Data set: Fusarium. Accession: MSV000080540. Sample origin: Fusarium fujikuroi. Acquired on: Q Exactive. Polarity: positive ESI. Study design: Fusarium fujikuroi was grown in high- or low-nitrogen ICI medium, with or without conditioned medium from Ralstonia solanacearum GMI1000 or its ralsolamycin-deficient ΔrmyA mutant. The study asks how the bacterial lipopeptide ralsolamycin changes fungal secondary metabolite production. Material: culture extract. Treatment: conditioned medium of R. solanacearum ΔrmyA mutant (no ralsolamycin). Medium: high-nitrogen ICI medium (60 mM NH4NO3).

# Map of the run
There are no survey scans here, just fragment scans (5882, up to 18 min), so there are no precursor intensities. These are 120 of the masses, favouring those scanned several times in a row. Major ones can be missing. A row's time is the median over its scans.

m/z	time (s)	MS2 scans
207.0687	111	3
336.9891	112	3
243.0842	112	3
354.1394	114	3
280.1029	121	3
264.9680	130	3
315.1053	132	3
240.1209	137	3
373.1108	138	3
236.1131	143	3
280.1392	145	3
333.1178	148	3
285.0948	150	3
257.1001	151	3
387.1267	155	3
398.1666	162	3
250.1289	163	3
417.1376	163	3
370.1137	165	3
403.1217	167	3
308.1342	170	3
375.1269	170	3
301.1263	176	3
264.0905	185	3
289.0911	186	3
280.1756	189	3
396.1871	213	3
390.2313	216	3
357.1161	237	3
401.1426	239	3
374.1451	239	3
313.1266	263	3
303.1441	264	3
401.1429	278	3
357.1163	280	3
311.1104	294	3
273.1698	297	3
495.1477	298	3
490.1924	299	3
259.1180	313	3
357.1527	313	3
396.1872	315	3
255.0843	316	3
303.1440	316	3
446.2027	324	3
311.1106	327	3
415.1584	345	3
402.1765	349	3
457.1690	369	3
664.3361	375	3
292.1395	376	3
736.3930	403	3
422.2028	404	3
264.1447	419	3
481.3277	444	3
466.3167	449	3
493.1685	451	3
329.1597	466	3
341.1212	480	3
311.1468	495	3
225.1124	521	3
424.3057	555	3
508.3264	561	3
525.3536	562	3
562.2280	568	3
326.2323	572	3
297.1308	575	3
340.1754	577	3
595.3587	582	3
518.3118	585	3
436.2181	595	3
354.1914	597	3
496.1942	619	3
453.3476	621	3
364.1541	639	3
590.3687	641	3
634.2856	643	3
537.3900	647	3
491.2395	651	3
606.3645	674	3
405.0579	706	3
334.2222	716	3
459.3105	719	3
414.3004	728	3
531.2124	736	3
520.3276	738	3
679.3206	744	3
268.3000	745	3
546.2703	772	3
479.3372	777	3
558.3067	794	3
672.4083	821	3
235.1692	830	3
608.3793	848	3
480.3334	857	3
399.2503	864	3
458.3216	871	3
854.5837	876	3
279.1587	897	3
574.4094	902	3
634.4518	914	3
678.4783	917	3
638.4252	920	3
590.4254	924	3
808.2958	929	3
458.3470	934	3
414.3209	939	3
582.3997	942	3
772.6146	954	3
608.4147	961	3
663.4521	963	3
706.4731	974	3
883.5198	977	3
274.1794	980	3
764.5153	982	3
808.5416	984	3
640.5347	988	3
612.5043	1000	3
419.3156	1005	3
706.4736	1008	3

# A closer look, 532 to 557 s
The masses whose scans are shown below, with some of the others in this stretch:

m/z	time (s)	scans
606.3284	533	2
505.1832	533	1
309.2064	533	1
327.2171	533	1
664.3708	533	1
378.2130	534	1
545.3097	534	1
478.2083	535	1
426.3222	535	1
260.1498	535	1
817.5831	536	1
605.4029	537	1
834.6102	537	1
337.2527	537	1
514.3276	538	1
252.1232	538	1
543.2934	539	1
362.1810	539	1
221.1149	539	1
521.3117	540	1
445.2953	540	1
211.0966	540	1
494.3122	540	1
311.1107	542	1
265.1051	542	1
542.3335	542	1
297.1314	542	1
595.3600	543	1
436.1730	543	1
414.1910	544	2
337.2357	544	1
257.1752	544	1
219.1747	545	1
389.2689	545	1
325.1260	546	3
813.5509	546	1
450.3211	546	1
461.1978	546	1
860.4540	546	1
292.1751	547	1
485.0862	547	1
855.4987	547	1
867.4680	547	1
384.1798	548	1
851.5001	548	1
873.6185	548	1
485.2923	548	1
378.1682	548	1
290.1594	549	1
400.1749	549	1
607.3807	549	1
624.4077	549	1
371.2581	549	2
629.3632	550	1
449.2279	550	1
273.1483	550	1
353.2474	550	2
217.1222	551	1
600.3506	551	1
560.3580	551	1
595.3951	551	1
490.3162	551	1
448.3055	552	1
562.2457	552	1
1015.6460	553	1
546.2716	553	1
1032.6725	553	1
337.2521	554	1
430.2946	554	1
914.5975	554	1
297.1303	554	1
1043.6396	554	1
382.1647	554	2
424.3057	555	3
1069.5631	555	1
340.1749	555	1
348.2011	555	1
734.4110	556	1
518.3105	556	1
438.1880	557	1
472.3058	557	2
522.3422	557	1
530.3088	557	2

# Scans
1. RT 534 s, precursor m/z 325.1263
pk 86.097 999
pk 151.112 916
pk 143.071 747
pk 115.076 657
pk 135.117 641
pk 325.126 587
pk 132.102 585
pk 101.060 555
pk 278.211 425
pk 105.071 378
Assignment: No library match. Formula: undetermined. By mass alone: 135.117 C10H15+, 105.071 C8H9+, 101.060 C5H9O2+, 86.097 C5H12N+.

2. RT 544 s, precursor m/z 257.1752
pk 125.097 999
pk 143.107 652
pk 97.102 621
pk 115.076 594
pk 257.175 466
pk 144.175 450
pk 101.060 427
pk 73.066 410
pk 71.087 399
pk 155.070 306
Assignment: C14H25O4+; most likely C14H24O4 as [M+H]+. No structure assigned.
Assigned peaks: 257.175 C14H25O4+ precursor; 155.070 C8H11O3+; 143.107 C8H15O2+; 125.097 C8H13O+; 115.076 C6H11O2+; 101.060 C5H9O2+; 97.102 C7H13+; 73.066 C4H9O+; 71.087 C5H11+

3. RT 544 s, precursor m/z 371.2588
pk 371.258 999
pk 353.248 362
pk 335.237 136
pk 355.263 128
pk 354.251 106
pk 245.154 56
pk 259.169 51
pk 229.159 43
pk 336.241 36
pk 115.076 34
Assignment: Composition C24H35O3+; not identified further. Possibly formed in the source.
Assigned peaks: 371.258 C24H35O3+ precursor; 353.248 C24H33O2+ (H2O lost); 335.237 C24H31O+ (2 H2O lost); 259.169 C17H23O2+; 245.154 C16H21O2+; 229.159 C16H21O+; 115.076 C6H11O2+

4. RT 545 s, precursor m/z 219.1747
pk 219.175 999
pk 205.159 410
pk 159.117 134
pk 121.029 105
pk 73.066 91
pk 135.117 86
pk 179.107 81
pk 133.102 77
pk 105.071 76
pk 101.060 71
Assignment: Composition C15H23O+; not identified further.
Ranked candidates for C15H24O2 [M+H-H2O]+: 2,6-di-tert-butyl-4-methoxyphenol, COc1cc(C(C)(C)C)c(O)c(C(C)(C)C)c1: 12%; 3,5-Di-tert-butyl-4-hydroxybenzyl alcohol, CC(C)(C)c1cc(CO)cc(C(C)(C)C)c1O: 10%; other: 78%
Assigned peaks: 219.175 C15H23O+ precursor; 205.159 C14H21O+ (CH2 lost); 159.117 C12H15+ (C3H8O lost); 135.117 C10H15+ (C5H8O lost); 133.102 C10H13+ (C5H10O lost); 105.071 C8H9+; 73.066 C4H9O+

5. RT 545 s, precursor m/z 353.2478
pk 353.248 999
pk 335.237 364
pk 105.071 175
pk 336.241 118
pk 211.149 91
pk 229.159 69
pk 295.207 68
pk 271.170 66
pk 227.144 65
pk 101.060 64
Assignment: Composition C24H33O2+; not identified further. Possibly formed in the source.
Assigned peaks: 353.248 C24H33O2+ precursor; 335.237 C24H31O+ (H2O lost); 295.207 C21H27O+ (C3H6O lost); 271.170 C18H23O2+ (C6H10 lost); 229.159 C16H21O+; 227.144 C16H19O+; 211.149 C16H19+; 105.071 C8H9+; 101.060 C5H9O2+

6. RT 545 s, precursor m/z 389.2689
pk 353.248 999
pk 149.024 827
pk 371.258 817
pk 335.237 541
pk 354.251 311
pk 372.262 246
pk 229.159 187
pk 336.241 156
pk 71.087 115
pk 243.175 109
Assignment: Composition C24H37O4+; not identified further. Likely class: Steroids and steroid derivatives.
Assigned peaks: 371.258 C24H35O3+ (H2O lost); 353.248 C24H33O2+ (2 H2O lost); 335.237 C24H31O+ (3 H2O lost); 243.175 C17H23O+; 229.159 C16H21O+; 149.024 C8H5O3+; 71.087 C5H11+

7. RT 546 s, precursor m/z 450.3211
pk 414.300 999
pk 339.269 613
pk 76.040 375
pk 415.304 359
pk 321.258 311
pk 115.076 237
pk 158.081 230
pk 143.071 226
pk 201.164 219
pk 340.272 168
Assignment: Tentative: Glycoursodeoxycholic acid (C26H43NO5, [M+H]+), CC(CCC(=O)NCC(=O)O)C1CCC2C3C(O)CC4CC(O)CCC4(C)C3CCC12C, or a close isomer. Could also be glycodeoxycholic acid (CC(CCC(=O)NCC(=O)O)C1CCC2C3CCC4CC(O)CCC4(C)C3CC(O)C12C). Belongs to Lipids and lipid-like molecules > Steroids and steroid derivatives.
Assigned peaks: 414.300 C26H40NO3+ (2 H2O lost); 339.269 C24H35O+; 321.258 C24H33+; 201.164 C15H21+; 158.081 C7H12NO3+; 76.040 C2H6NO2+

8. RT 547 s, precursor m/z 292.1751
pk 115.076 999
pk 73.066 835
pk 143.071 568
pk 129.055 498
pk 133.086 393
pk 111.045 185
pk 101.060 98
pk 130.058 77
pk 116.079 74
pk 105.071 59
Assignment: C13H26NO6+; most likely C13H22O6 as [M+NH4]+. No structure assigned. Likely class: Carboxylic acids and derivatives.
Assigned peaks: 133.086 C6H13O3+; 129.055 C6H9O3+; 115.076 C6H11O2+; 111.045 C6H7O2+; 105.071 C8H9+; 101.060 C5H9O2+; 73.066 C4H9O+

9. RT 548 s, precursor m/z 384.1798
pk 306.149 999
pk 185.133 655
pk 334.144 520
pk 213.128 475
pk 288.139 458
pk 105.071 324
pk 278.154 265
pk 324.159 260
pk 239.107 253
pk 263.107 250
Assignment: C22H26NO5+; most likely C22H25NO5 as [M+H]+. No structure assigned.
Assigned peaks: 334.144 C21H20NO3+; 324.159 C20H22NO3+ (C2H4O2 lost); 306.149 C20H20NO2+ (C2H6O3 lost); 288.139 C20H18NO+; 278.154 C19H20NO+; 263.107 C18H15O2+; 239.107 C16H15O2+; 213.128 C15H17O+; 185.133 C14H17+; 105.071 C8H9+

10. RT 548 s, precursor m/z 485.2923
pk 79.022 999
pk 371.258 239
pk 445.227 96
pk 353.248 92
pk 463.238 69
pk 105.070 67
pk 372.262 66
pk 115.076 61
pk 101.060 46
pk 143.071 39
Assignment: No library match. Formula candidates: C26H45O6S+, score 0.12. By mass alone: 105.070 C8H9+.

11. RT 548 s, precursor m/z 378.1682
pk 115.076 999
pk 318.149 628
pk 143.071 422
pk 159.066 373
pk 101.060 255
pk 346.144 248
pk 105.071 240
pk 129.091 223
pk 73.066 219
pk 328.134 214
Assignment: Tentative composition C23H24NO4+. Another ion of the same compound would help confirm this.
Assigned peaks: 346.144 C22H20NO3+ (CH4O lost); 328.134 C22H18NO2+; 318.149 C21H20NO2+ (C2H4O2 lost); 159.066 C7H11O4+; 129.091 C7H13O2+; 115.076 C6H11O2+; 105.071 C8H9+; 101.060 C5H9O2+; 73.066 C4H9O+

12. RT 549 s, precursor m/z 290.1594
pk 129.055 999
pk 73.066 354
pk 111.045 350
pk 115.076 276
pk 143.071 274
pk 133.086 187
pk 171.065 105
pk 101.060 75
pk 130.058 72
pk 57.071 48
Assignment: C13H24NO6+; most likely C13H20O6 as [M+NH4]+. No structure assigned.
Assigned peaks: 171.065 C8H11O4+; 133.086 C6H13O3+; 129.055 C6H9O3+; 115.076 C6H11O2+; 111.045 C6H7O2+; 101.060 C5H9O2+; 73.066 C4H9O+; 57.071 C4H9+

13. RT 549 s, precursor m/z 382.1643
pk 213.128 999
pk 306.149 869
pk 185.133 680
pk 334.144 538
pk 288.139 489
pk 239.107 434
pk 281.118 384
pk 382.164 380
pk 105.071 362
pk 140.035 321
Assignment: Composition C22H24NO5+; not identified further. Possibly formed in the source.
Assigned peaks: 382.164 C22H24NO5+ precursor; 334.144 C21H20NO3+ (CH4O2 lost); 306.149 C20H20NO2+ (C2H4O3 lost); 288.139 C20H18NO+ (C2H6O4 lost); 281.118 C18H17O3+; 239.107 C16H15O2+; 213.128 C15H17O+; 185.133 C14H17+; 140.035 C6H6NO3+; 105.071 C8H9+

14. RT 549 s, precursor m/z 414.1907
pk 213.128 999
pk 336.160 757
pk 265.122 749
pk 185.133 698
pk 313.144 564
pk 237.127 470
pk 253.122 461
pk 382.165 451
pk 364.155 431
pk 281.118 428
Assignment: Composition C23H28NO6+; not identified further.
Ranked candidates for C23H29NO7 [M+H-H2O]+: Fusarin F, CC=C(C=C(C)C=C(C)C=CC=C(C)C(=O)C1(O)C(=O)NC2(CCO)OC21)C(=O)OC: 10%; other: 90%
Assigned peaks: 382.165 C22H24NO5+ (CH4O lost); 364.155 C22H22NO4+; 336.160 C21H22NO3+ (C2H6O3 lost); 313.144 C19H21O4+; 281.118 C18H17O3+; 265.122 C18H17O2+; 253.122 C17H17O2+; 237.127 C17H17O+; 213.128 C15H17O+; 185.133 C14H17+

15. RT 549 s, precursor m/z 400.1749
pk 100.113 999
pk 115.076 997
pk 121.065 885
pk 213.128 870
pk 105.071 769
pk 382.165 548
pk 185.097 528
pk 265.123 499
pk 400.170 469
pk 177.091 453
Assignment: C22H26NO6+; most likely C22H25NO6 as [M+H]+. No structure assigned.
Assigned peaks: 382.165 C22H24NO5+ (H2O lost); 265.123 C18H17O2+; 213.128 C15H17O+; 185.097 C13H13O+; 177.091 C11H13O2+; 121.065 C8H9O+; 115.076 C6H11O2+; 105.071 C8H9+; 100.113 C6H14N+

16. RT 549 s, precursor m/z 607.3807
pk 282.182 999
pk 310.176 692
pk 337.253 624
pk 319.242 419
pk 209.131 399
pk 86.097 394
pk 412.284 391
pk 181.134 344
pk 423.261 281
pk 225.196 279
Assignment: [M+H]+ of C30H50N6O7; a weak lead is fusahexin, CC(C)CC1NC(=O)C(C)NC(=O)C(CC(C)C)NC(=O)C(CC(C)C)NC(=O)C2CCC3OC(C)C(NC1=O)C(=O)N32 or something close to it.
Ranked candidates for C30H50N6O7 [M+H]+: fusahexin, CC(C)CC1NC(=O)C(C)NC(=O)C(CC(C)C)NC(=O)C(CC(C)C)NC(=O)C2CCC3OC(C)C(NC1=O)C(=O)N32: 11%; other: 89%
Assigned peaks: 337.253 C24H33O+; 319.242 C24H31+; 310.176 C15H24N3O4+; 282.182 C14H24N3O3+; 225.196 C13H25N2O+; 181.134 C10H17N2O+; 86.097 C5H12N+

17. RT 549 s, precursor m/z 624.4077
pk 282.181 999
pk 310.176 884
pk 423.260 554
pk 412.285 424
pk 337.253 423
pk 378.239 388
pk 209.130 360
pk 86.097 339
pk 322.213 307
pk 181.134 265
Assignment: Elutes with scan 16, and together they fit one molecule, C30H50N6O7, as [M+H]+ there and [M+NH4]+ here. So this ion is probably C30H54N7O7+.
Assigned peaks: 337.253 C24H33O+; 322.213 C17H28N3O3+; 310.176 C15H24N3O4+; 282.181 C14H24N3O3+; 209.130 C11H17N2O2+; 181.134 C10H17N2O+; 86.097 C5H12N+

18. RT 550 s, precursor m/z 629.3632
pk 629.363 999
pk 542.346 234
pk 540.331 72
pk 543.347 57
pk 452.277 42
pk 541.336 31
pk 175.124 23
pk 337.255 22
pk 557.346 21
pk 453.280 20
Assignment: Appears at about the same time as scan 16, and the two masses fit one molecule, C30H50N6O7, as [M+H]+ there and [M+Na]+ here. That would make the ion C30H50N6NaO7+.
Assigned peaks: 629.363 C30H50N6NaO7+ precursor; 175.124 C11H15N2+

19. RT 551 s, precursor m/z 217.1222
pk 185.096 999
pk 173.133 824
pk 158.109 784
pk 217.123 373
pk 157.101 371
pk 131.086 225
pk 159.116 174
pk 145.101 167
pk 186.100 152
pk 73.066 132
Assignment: Composition C14H17O2+; not identified further.
Assigned peaks: 217.123 C14H17O2+ precursor; 185.096 C13H13O+ (CH4O lost); 173.133 C13H17+ (CO2 lost); 158.109 C12H14+•; 157.101 C12H13+ (C2H4O2 lost); 145.101 C11H13+ (C3H4O2 lost); 131.086 C10H11+ (C4H6O2 lost); 73.066 C4H9O+

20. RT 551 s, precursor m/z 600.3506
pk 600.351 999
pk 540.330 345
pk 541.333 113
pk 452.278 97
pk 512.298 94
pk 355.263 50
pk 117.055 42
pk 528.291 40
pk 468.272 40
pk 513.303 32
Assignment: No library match. Formula: undetermined. Neutral losses: C2H4O2 to 540.330. By mass alone: 117.055 C5H9O3+.

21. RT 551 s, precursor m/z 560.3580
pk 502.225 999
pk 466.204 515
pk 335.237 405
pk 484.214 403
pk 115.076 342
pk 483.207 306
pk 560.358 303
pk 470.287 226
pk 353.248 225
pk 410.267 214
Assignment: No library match. Formula: undetermined.

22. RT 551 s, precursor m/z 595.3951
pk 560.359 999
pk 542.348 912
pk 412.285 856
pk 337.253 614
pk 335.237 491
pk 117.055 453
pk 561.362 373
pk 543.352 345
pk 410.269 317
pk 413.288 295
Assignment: Tentative composition C32H55N2O8+.
Assigned peaks: 560.359 C32H50NO7+ (H2O + NH3 lost); 542.348 C32H48NO6+ (2 H2O + NH3 lost); 412.285 C23H40O6+•; 410.269 C23H38O6+•; 117.055 C5H9O3+

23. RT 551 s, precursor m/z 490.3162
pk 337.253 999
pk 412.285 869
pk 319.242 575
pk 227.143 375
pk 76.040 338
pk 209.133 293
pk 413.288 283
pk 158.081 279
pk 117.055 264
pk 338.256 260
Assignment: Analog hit: glycocholic acid | CC(CCC(=O)NCC(=O)O)C1CCC2C3C(O)CC4CC(O)CCC4(C)C3CC(O)C12C | [M+H-H2O]+ | delta +42.0106 | +C2H2O. Ion formula C28H44NO6+. The link is tentative.
Assigned peaks: 412.285 C26H38NO3+ (C2H6O3 lost); 337.253 C24H33O+; 227.143 C16H19O+; 209.133 C16H17+; 158.081 C7H12NO3+; 76.040 C2H6NO2+

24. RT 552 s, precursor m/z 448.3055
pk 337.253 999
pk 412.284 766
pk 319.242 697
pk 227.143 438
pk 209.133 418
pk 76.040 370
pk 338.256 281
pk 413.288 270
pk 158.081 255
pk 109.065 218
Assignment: Composition C26H42NO5+; not identified further. Likely class: Steroids and steroid derivatives.
Assigned peaks: 412.284 C26H38NO3+ (2 H2O lost); 337.253 C24H33O+; 319.242 C24H31+; 227.143 C16H19O+; 209.133 C16H17+; 158.081 C7H12NO3+; 109.065 C7H9O+; 76.040 C2H6NO2+

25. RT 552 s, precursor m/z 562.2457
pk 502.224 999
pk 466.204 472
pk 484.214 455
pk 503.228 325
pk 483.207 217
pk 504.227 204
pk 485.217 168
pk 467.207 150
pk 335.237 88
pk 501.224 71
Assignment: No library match. Formula: undetermined. Neutral losses: C2H4O2 to 502.224.

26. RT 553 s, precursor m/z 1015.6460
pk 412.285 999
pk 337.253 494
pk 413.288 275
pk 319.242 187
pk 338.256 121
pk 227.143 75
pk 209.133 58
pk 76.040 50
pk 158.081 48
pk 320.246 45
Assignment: Tentative composition C56H91N2O14+. Likely class: Steroids and steroid derivatives.
Ranked candidates for C28H45NO7 [2M+H]+: CC(=O)OC1CCC2(C)C(C1)CC(O)C1C2CC(O)C2(C)C(C(C)CCC(=O)NCC(=O)O)CCC12 (in silico): 7%; CC(=O)OC1CC2CC(O)CCC2(C)C2CC(O)C3(C)C(C(C)CCC(=O)NCC(=O)O)CCC3C12 (in silico): 5%; CC(=O)OC1CC2C(C(O)CC3CC(O)CCC32C)C2CCC(C(C)CCC(=O)NCC(=O)O)C12C (in silico): 3%; other: 85%
Assigned peaks: 412.285 C26H38NO3+; 337.253 C24H33O+; 319.242 C24H31+; 227.143 C16H19O+; 209.133 C16H17+; 158.081 C7H12NO3+; 76.040 C2H6NO2+

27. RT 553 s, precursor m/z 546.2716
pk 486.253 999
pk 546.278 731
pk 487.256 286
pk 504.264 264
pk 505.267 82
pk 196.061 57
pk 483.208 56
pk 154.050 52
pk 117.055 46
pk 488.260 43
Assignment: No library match. Formula candidates: C29H40NO9+, score 0.19. Neutral losses: C2H2O to 504.264, C2H4O2 to 486.253.

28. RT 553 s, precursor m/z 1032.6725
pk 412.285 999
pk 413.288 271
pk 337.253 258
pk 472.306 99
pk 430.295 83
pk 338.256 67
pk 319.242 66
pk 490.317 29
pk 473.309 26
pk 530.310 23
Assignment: C56H94N3O14+; most likely C28H45NO7 as [2M+NH4]+. No structure assigned. Likely class: Steroids and steroid derivatives. Another ion of the same compound would help confirm this.
Assigned peaks: 337.253 C24H33O+; 319.242 C24H31+

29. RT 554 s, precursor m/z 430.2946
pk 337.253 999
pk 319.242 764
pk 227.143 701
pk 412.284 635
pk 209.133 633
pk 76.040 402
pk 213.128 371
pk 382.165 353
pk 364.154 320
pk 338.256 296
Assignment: Composition C26H40NO4+; not identified further. Likely class: Steroids and steroid derivatives.
Assigned peaks: 412.284 C26H38NO3+ (H2O lost); 337.253 C24H33O+ (C2H7NO3 lost); 319.242 C24H31+; 227.143 C16H19O+; 213.128 C15H17O+; 209.133 C16H17+; 76.040 C2H6NO2+

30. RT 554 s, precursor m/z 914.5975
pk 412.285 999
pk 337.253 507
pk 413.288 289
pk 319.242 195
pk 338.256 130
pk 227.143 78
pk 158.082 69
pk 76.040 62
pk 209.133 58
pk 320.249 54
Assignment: Tentative composition C52H84NO12+.
Assigned peaks: 412.285 C26H38NO3+; 337.253 C24H33O+; 319.242 C24H31+; 227.143 C16H19O+; 209.133 C16H17+; 158.082 C7H12NO3+; 76.040 C2H6NO2+

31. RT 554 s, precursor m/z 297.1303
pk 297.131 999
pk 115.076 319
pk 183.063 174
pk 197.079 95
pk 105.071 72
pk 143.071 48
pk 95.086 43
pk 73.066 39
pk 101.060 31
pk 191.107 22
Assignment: C13H22NaO6+; most likely C13H22O6 as [M+Na]+. No structure assigned.
Assigned peaks: 297.131 C13H22NaO6+ precursor; 197.079 C8H14NaO4+; 191.107 C12H15O2+; 183.063 C7H12NaO4+; 115.076 C6H11O2+; 105.071 C8H9+; 101.060 C5H9O2+; 95.086 C7H11+; 73.066 C4H9O+

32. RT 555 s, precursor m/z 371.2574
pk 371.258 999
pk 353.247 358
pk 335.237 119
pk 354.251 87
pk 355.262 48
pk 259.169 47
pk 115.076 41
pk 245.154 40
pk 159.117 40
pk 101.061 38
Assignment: Composition C24H35O3+; not identified further. Possibly formed in the source.
Assigned peaks: 371.258 C24H35O3+ precursor; 353.247 C24H33O2+ (H2O lost); 335.237 C24H31O+ (2 H2O lost); 259.169 C17H23O2+; 245.154 C16H21O2+; 159.117 C12H15+; 115.076 C6H11O2+; 101.061 C5H9O2+

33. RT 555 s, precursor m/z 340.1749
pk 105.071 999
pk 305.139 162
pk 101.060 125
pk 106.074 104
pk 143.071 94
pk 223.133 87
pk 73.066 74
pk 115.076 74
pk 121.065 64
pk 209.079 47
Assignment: Tentative composition C17H26NO6+.
Assigned peaks: 305.139 C17H21O5+ (H2O + NH3 lost); 223.133 C13H19O3+; 121.065 C8H9O+; 115.076 C6H11O2+; 105.071 C8H9+; 101.060 C5H9O2+; 73.066 C4H9O+

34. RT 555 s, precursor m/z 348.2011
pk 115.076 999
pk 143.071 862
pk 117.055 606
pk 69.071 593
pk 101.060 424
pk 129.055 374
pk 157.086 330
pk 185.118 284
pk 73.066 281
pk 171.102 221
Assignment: Composition C16H30NO7+; not identified further.
Assigned peaks: 185.118 C10H17O3+; 171.102 C9H15O3+; 157.086 C8H13O3+; 129.055 C6H9O3+; 117.055 C5H9O3+; 115.076 C6H11O2+; 101.060 C5H9O2+; 73.066 C4H9O+; 69.071 C5H9+

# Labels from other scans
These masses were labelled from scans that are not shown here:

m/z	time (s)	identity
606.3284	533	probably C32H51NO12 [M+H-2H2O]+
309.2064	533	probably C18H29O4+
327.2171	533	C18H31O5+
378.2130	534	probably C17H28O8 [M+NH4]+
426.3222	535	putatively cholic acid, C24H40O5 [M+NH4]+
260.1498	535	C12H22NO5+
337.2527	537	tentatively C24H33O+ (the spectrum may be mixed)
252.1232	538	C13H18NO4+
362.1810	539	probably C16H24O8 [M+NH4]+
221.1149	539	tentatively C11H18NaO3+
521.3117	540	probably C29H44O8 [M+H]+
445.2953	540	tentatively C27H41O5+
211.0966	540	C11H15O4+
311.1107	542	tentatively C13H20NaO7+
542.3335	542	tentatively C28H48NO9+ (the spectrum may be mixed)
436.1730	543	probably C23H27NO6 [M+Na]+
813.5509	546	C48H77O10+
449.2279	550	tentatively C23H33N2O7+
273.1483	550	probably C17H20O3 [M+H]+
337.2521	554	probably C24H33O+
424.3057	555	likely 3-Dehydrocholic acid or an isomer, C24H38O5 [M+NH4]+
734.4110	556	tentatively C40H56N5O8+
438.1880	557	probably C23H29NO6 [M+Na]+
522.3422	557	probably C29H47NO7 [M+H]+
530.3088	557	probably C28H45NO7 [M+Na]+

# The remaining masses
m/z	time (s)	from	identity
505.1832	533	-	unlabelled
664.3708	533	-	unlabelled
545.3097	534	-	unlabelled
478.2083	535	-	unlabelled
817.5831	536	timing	probably [2M+H]+ of the molecule that gives 426.3222 (putatively cholic acid)
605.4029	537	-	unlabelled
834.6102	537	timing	probably [2M+NH4]+ of the molecule that gives 426.3222 (putatively cholic acid)
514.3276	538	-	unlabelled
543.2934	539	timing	probably [M+Na]+ of the molecule that gives 521.3117 (C29H44O8)
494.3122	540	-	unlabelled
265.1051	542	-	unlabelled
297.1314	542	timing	probably [M+Na]+ of the molecule that gives 292.1751 (C13H22O6)
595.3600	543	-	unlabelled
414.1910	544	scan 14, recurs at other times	C23H28NO6+ (perhaps background, or a peak's tail)
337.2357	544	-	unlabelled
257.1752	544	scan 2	probably C14H24O4 [M+H]+
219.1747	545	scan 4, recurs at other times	C15H23O+ (perhaps background, or a peak's tail)
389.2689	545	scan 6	C24H37O4+
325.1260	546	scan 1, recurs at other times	unlabelled (perhaps background, or a peak's tail)
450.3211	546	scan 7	tentatively Glycoursodeoxycholic acid or an isomer, C26H43NO5 [M+H]+
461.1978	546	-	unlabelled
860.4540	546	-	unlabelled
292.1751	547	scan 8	probably C13H22O6 [M+NH4]+
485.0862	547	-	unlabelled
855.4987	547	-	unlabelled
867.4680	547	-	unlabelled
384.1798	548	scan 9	probably C22H25NO5 [M+H]+
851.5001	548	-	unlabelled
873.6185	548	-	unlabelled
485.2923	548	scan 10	unlabelled
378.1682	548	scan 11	tentatively C23H24NO4+
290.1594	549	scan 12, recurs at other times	probably C13H20O6 [M+NH4]+ (perhaps background, or a peak's tail)
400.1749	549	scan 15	probably C22H25NO6 [M+H]+
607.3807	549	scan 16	tentatively fusahexin or an isomer, C30H50N6O7 [M+H]+
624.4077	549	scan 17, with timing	probably [M+NH4]+ of the molecule that gives 607.3807 (tentatively fusahexin or an isomer)
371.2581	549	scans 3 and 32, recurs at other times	C24H35O3+ (perhaps background, or a peak's tail)
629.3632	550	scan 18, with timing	probably [M+Na]+ of the molecule that gives 607.3807 (tentatively fusahexin or an isomer)
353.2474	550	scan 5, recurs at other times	C24H33O2+ (perhaps background, or a peak's tail)
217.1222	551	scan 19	C14H17O2+
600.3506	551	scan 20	unlabelled
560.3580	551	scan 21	unlabelled
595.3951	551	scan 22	tentatively C32H55N2O8+
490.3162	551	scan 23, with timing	probably [M+H-H2O]+ of the molecule that gives 1032.6725 (C28H45NO7)
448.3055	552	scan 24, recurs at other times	C26H42NO5+ (perhaps background, or a peak's tail)
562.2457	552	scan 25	unlabelled
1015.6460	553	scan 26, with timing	probably [2M+H]+ of the molecule that gives 1032.6725 (C28H45NO7)
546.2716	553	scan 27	unlabelled
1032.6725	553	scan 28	probably C28H45NO7 [2M+NH4]+
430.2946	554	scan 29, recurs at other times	C26H40NO4+ (perhaps background, or a peak's tail)
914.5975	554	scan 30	tentatively C52H84NO12+
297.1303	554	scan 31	probably C13H22O6 [M+Na]+
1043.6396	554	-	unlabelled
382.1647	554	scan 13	C22H24NO5+
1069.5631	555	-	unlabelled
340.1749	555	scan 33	tentatively C17H26NO6+
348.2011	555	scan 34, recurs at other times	C16H30NO7+ (perhaps background, or a peak's tail)
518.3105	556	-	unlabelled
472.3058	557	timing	probably [M+H-2H2O]+ of the molecule that gives 1032.6725 (C28H45NO7)

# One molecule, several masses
- At 535 s, 3 masses probably come from one molecule, putatively cholic acid (C24H40O5): 426.3222 [M+NH4]+, 817.5831 [2M+H]+ and 834.6102 [2M+NH4]+.
- At 540 s, 2 masses probably come from one molecule, C29H44O8: 521.3117 [M+H]+ and 543.2934 [M+Na]+.
- At 547 s, 2 masses probably come from one molecule, C13H22O6: 292.1751 [M+NH4]+ and 297.1314 [M+Na]+.
- At 549 s, 3 masses probably come from one molecule, tentatively fusahexin or an isomer (C30H50N6O7): 607.3807 [M+H]+, 629.3632 [M+Na]+ and 624.4077 [M+NH4]+.
- At 553 s, 4 masses probably come from one molecule, C28H45NO7: 1032.6725 [2M+NH4]+, 490.3162 [M+H-H2O]+, 472.3058 [M+H-2H2O]+ and 1015.6460 [2M+H]+.